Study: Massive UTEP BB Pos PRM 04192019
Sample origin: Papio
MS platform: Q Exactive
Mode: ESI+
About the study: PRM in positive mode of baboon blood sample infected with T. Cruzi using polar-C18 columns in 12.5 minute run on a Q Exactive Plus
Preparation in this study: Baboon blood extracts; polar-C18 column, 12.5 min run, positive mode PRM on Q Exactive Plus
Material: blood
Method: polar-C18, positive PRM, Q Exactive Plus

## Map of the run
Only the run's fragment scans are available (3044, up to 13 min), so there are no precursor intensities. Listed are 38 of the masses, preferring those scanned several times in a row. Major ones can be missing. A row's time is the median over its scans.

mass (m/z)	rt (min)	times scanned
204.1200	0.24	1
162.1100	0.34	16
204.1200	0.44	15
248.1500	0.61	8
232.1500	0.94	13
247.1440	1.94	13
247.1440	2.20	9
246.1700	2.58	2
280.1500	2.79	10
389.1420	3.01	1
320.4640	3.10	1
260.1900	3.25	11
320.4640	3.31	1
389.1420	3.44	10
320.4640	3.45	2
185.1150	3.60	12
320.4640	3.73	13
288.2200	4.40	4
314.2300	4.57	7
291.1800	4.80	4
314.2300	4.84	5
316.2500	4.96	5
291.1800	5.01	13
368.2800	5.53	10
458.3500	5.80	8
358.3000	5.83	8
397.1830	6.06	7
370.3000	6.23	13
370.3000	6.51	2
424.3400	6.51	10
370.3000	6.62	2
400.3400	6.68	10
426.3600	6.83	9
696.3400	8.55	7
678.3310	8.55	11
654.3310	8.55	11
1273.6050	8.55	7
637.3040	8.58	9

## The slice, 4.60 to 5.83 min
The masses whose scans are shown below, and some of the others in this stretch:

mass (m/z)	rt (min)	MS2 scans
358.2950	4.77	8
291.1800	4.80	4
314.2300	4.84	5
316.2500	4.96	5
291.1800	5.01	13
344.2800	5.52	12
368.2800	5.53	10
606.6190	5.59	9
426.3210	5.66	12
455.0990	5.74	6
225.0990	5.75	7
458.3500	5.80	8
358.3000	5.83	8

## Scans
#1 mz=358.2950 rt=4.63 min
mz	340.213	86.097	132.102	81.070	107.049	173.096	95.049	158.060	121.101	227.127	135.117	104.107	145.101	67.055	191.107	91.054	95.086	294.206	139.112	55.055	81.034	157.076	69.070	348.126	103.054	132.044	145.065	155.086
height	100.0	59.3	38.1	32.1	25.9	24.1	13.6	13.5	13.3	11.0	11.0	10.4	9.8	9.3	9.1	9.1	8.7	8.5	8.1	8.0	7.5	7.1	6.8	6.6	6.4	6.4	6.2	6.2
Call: Best ion formula, uncertain: C20H40NO4+. This scan alone may not settle the call.
Assigned peaks: 191.107 C12H15O2+ | 173.096 C12H13O+ | 155.086 C12H11+ | 145.101 C11H13+ | 145.065 C10H9O+ | 139.112 C9H15O+ | 135.117 C10H15+ | 132.102 C6H14NO2+ | 121.101 C9H13+ | 107.049 C7H7O+ | 104.107 C5H14NO+ | 103.054 C8H7+ | 95.086 C7H11+ | 95.049 C6H7O+ | 91.054 C7H7+ | 86.097 C5H12N+ | 81.070 C6H9+ | 81.034 C5H5O+ | 69.070 C5H9+ | 67.055 C5H7+ | 55.055 C4H7+

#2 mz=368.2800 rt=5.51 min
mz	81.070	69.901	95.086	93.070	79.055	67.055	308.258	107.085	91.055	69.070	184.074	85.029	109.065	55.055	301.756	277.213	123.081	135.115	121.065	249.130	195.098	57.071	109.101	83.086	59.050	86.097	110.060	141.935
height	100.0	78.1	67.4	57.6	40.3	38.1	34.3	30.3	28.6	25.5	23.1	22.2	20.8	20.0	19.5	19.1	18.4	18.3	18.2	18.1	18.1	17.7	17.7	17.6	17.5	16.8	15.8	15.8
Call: Composition C21H38NO4+; not identified further.
Assigned peaks: 308.258 C19H34NO2+ (loss of C2H4O2) | 123.081 C8H11O+ | 121.065 C8H9O+ | 110.060 C6H8NO+ | 109.101 C8H13+ | 109.065 C7H9O+ | 107.085 C8H11+ | 95.086 C7H11+ | 93.070 C7H9+ | 91.055 C7H7+ | 86.097 C5H12N+ | 85.029 C4H5O2+ | 83.086 C6H11+ | 81.070 C6H9+ | 79.055 C6H7+ | 69.070 C5H9+ | 67.055 C5H7+ | 59.050 C3H7O+ | 57.071 C4H9+ | 55.055 C4H7+

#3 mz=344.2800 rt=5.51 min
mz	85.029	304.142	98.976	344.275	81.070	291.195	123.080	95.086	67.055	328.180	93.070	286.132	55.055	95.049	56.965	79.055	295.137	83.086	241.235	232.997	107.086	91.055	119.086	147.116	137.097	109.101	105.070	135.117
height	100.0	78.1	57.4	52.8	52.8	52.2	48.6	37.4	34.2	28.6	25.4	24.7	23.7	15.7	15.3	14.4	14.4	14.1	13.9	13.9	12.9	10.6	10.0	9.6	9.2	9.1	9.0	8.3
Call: Composition C19H38NO4+; not identified further.
Assigned peaks: 147.116 C11H15+ | 137.097 C9H13O+ | 135.117 C10H15+ | 123.080 C8H11O+ | 119.086 C9H11+ | 109.101 C8H13+ | 107.086 C8H11+ | 105.070 C8H9+ | 95.086 C7H11+ | 95.049 C6H7O+ | 93.070 C7H9+ | 91.055 C7H7+ | 85.029 C4H5O2+ | 83.086 C6H11+ | 81.070 C6H9+ | 79.055 C6H7+ | 67.055 C5H7+ | 55.055 C4H7+

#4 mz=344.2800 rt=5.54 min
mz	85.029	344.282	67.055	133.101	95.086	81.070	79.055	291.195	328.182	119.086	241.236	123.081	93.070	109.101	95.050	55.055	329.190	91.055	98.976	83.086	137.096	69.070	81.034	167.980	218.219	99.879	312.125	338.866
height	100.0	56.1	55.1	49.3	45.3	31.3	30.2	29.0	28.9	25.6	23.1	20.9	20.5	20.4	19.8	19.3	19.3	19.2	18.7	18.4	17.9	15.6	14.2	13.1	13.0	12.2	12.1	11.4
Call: Composition C19H38NO4+; not identified further. Class: Fatty Acyls.
Assigned peaks: 344.282 C19H38NO4+ (precursor) | 137.096 C9H13O+ | 133.101 C10H13+ | 123.081 C8H11O+ | 119.086 C9H11+ | 109.101 C8H13+ | 95.086 C7H11+ | 95.050 C6H7O+ | 93.070 C7H9+ | 91.055 C7H7+ | 85.029 C4H5O2+ | 83.086 C6H11+ | 81.070 C6H9+ | 81.034 C5H5O+ | 79.055 C6H7+ | 69.070 C5H9+ | 67.055 C5H7+ | 55.055 C4H7+

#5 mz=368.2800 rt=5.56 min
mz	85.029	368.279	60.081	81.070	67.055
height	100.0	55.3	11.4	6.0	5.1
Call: Level 3: CAR 14:2 | C21H37NO4 | [M+H]+. Double-bond position and branching are not determined.
Assigned peaks: 368.279 C21H38NO4+ (precursor) | 85.029 C4H5O2+ | 81.070 C6H9+ | 67.055 C5H7+ | 60.081 C3H10N+

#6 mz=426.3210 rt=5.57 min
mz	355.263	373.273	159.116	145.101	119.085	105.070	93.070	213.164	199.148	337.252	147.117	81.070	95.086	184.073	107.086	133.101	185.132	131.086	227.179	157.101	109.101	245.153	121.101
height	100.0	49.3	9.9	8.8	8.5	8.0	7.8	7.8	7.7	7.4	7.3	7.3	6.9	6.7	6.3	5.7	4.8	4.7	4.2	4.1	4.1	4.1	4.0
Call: Neutral formula C24H40O5 ([M+NH4]+); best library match cholic acid, SMILES CC(CCC(=O)O)C1CCC2C3C(O)CC4CC(O)CCC4(C)C3CC(O)C12C. Class: Lipids and lipid-like molecules / Steroids and steroid derivatives.
Assigned peaks: 373.273 C24H37O3+ (loss of 2 H2O + NH3) | 355.263 C24H35O2+ | 337.252 C24H33O+ | 227.179 C17H23+ | 213.164 C16H21+ | 199.148 C15H19+ | 185.132 C14H17+ | 159.116 C12H15+ | 157.101 C12H13+ | 147.117 C11H15+ | 145.101 C11H13+ | 133.101 C10H13+ | 131.086 C10H11+ | 121.101 C9H13+ | 119.085 C9H11+ | 109.101 C8H13+ | 107.086 C8H11+ | 105.070 C8H9+ | 95.086 C7H11+ | 93.070 C7H9+ | 81.070 C6H9+

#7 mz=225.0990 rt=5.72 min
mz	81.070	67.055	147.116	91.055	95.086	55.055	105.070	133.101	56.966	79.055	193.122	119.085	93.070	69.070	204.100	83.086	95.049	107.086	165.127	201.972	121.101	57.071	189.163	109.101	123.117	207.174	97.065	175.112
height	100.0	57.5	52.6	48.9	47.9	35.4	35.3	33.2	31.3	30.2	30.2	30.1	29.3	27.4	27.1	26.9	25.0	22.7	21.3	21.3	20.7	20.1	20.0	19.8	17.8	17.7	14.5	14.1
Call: Fragments with one fitting formula: 121.101 C9H13+, 109.101 C8H13+, 107.086 C8H11+, 105.070 C8H9+, 95.086 C7H11+, 93.070 C7H9+, 91.055 C7H7+, 83.086 C6H11+, 81.070 C6H9+, 79.055 C6H7+, 69.070 C5H9+, 67.055 C5H7+, 57.071 C4H9+, 55.055 C4H7+. Possible markers: 91.055 (benzyl or tropylium).

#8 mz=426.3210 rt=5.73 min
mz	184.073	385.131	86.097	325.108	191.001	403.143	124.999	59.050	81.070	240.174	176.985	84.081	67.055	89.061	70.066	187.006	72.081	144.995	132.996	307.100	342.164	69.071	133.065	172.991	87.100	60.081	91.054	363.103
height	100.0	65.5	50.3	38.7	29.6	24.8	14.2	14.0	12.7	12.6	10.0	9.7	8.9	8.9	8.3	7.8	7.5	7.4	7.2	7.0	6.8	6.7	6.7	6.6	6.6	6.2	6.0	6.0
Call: Fragments with one fitting formula: 91.054 C7H7+, 89.061 C4H9O2+, 86.097 C5H12N+, 84.081 C5H10N+, 81.070 C6H9+, 72.081 C4H10N+, 70.066 C4H8N+, 69.071 C5H9+, 67.055 C5H7+, 60.081 C3H10N+, 59.050 C3H7O+.

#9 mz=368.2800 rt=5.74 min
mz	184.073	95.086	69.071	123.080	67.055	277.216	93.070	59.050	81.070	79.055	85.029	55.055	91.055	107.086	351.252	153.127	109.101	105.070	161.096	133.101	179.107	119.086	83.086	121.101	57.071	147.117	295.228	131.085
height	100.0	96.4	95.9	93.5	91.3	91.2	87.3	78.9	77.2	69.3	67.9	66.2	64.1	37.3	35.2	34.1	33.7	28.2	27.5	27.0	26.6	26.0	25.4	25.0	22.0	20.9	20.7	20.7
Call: Mass differences fit NH3 to 351.252, C3H9NO2 to 277.216. Fragments with one fitting formula: 119.086 C9H11+, 109.101 C8H13+, 107.086 C8H11+, 105.070 C8H9+, 95.086 C7H11+, 93.070 C7H9+, 91.055 C7H7+, 85.029 C4H5O2+, 83.086 C6H11+, 81.070 C6H9+, 79.055 C6H7+, 69.071 C5H9+, 67.055 C5H7+, 59.050 C3H7O+, 57.071 C4H9+, 55.055 C4H7+. Possible markers: 91.055 (benzyl or tropylium).

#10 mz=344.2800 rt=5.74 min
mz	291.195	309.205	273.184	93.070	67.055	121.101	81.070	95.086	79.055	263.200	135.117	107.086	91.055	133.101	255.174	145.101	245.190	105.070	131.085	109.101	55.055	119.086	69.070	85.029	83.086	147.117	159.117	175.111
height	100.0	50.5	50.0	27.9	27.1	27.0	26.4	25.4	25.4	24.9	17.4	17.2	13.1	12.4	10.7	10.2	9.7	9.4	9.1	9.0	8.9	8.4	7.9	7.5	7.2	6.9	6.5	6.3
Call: Composition C19H38NO4+; not identified further. This scan alone may not settle the call.
Assigned peaks: 263.200 C17H27O2+ | 245.190 C17H25O+ | 175.111 C12H15O+ | 159.117 C12H15+ | 147.117 C11H15+ | 145.101 C11H13+ | 135.117 C10H15+ | 133.101 C10H13+ | 131.085 C10H11+ | 121.101 C9H13+ | 119.086 C9H11+ | 109.101 C8H13+ | 107.086 C8H11+ | 105.070 C8H9+ | 95.086 C7H11+ | 93.070 C7H9+ | 91.055 C7H7+ | 85.029 C4H5O2+ | 83.086 C6H11+ | 81.070 C6H9+ | 79.055 C6H7+ | 69.070 C5H9+ | 67.055 C5H7+ | 55.055 C4H7+

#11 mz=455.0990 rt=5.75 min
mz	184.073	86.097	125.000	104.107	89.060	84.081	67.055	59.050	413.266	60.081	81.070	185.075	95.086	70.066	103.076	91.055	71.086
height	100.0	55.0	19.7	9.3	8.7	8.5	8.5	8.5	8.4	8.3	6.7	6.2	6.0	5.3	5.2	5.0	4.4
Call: Fragments with one fitting formula: 104.107 C5H14NO+, 95.086 C7H11+, 89.060 C4H9O2+, 86.097 C5H12N+, 84.081 C5H10N+, 81.070 C6H9+, 70.066 C4H8N+, 67.055 C5H7+, 60.081 C3H10N+, 59.050 C3H7O+.

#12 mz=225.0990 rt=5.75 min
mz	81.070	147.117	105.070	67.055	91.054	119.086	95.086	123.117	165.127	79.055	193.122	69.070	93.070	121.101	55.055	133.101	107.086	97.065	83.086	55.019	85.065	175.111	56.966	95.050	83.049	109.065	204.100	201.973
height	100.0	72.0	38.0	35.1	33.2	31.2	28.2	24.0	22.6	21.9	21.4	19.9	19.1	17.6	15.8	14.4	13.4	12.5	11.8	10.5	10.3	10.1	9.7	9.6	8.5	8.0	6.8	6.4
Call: Fragments with one fitting formula: 119.086 C9H11+, 107.086 C8H11+, 105.070 C8H9+, 95.086 C7H11+, 93.070 C7H9+, 91.054 C7H7+, 83.086 C6H11+, 81.070 C6H9+, 79.055 C6H7+, 69.070 C5H9+, 67.055 C5H7+, 55.055 C4H7+, 55.019 C3H3O+. Possible markers: 91.054 (benzyl or tropylium).

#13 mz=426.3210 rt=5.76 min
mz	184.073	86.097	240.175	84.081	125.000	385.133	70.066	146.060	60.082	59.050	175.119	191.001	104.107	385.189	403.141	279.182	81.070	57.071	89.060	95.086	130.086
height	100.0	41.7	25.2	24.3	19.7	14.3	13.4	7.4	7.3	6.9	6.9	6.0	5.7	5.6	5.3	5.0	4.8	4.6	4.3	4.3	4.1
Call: Fragments with one fitting formula: 104.107 C5H14NO+, 86.097 C5H12N+, 84.081 C5H10N+, 70.066 C4H8N+, 60.082 C3H10N+, 59.050 C3H7O+. Possible markers: 84.081 (lysine or pipecolate immonium).

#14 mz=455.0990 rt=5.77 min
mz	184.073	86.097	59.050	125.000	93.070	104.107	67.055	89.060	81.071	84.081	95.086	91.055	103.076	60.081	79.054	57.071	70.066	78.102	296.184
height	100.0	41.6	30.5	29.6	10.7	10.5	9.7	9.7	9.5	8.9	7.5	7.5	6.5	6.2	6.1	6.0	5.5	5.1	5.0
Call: Fragments with one fitting formula: 104.107 C5H14NO+, 95.086 C7H11+, 93.070 C7H9+, 91.055 C7H7+, 89.060 C4H9O2+, 86.097 C5H12N+, 84.081 C5H10N+, 81.071 C6H9+, 79.054 C6H7+, 70.066 C4H8N+, 67.055 C5H7+, 60.081 C3H10N+, 59.050 C3H7O+, 57.071 C4H9+.

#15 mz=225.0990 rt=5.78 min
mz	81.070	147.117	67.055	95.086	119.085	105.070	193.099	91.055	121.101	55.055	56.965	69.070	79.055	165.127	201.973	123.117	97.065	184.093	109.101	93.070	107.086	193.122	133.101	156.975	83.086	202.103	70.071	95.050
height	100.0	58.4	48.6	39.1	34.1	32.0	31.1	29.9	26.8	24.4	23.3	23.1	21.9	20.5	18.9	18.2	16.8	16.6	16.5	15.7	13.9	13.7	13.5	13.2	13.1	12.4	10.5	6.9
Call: Fragments with one fitting formula: 121.101 C9H13+, 109.101 C8H13+, 107.086 C8H11+, 105.070 C8H9+, 95.086 C7H11+, 93.070 C7H9+, 91.055 C7H7+, 83.086 C6H11+, 81.070 C6H9+, 79.055 C6H7+, 69.070 C5H9+, 67.055 C5H7+, 55.055 C4H7+. Possible markers: 91.055 (benzyl or tropylium).

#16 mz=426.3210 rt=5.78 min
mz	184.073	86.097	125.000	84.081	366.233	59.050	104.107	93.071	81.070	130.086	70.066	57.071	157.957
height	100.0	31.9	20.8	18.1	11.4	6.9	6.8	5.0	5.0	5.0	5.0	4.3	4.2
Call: Fragments with one fitting formula: 104.107 C5H14NO+, 93.071 C7H9+, 86.097 C5H12N+, 84.081 C5H10N+, 81.070 C6H9+, 59.050 C3H7O+. Possible markers: 84.081 (lysine or pipecolate immonium).

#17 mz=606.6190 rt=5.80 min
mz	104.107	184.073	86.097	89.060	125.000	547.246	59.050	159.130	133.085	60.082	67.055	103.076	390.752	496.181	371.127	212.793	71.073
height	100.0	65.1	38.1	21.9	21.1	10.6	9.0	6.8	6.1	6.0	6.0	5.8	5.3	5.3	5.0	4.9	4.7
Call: Fragments with one fitting formula: 104.107 C5H14NO+, 89.060 C4H9O2+, 86.097 C5H12N+, 67.055 C5H7+, 60.082 C3H10N+, 59.050 C3H7O+. Possible markers: 104.107 (choline), 89.060 (polyethylene glycol unit).

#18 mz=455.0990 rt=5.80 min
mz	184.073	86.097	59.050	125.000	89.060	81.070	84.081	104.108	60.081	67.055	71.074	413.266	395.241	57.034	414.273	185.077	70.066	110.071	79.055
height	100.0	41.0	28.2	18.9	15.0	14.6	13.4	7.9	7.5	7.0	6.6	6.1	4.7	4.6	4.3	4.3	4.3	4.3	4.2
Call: Fragments with one fitting formula: 104.108 C5H14NO+, 89.060 C4H9O2+, 86.097 C5H12N+, 84.081 C5H10N+, 81.070 C6H9+, 67.055 C5H7+, 60.081 C3H10N+, 59.050 C3H7O+. Possible markers: 89.060 (polyethylene glycol unit).

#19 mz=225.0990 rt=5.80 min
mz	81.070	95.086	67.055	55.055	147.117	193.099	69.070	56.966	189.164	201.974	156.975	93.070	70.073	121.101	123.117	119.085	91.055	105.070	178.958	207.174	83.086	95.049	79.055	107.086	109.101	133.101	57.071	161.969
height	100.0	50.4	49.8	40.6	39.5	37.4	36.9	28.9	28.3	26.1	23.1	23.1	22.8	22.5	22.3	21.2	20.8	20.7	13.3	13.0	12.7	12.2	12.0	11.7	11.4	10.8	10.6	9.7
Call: Fragments with one fitting formula: 133.101 C10H13+, 121.101 C9H13+, 109.101 C8H13+, 107.086 C8H11+, 105.070 C8H9+, 95.086 C7H11+, 93.070 C7H9+, 91.055 C7H7+, 83.086 C6H11+, 81.070 C6H9+, 79.055 C6H7+, 69.070 C5H9+, 67.055 C5H7+, 57.071 C4H9+, 55.055 C4H7+. Possible markers: 91.055 (benzyl or tropylium). Formula candidates: C9H13N4O3+, score 0.13.

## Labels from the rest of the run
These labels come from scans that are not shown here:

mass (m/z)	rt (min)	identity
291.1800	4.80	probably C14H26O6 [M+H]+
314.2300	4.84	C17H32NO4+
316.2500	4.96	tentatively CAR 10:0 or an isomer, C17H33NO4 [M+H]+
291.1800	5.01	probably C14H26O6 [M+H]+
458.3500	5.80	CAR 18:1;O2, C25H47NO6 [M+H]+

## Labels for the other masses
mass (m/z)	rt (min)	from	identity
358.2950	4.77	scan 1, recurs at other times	tentatively C20H40NO4+ (perhaps background, or a peak's tail)
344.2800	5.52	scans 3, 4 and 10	C19H38NO4+
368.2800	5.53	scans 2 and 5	CAR 14:2, C21H37NO4 [M+H]+
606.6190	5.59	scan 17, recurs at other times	unknown (perhaps background, or a peak's tail)
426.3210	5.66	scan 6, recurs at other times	putatively cholic acid, C24H40O5 [M+NH4]+ (perhaps background, or a peak's tail)
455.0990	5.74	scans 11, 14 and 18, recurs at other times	unknown (perhaps background, or a peak's tail)
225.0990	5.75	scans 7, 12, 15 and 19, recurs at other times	unknown (perhaps background, or a peak's tail)
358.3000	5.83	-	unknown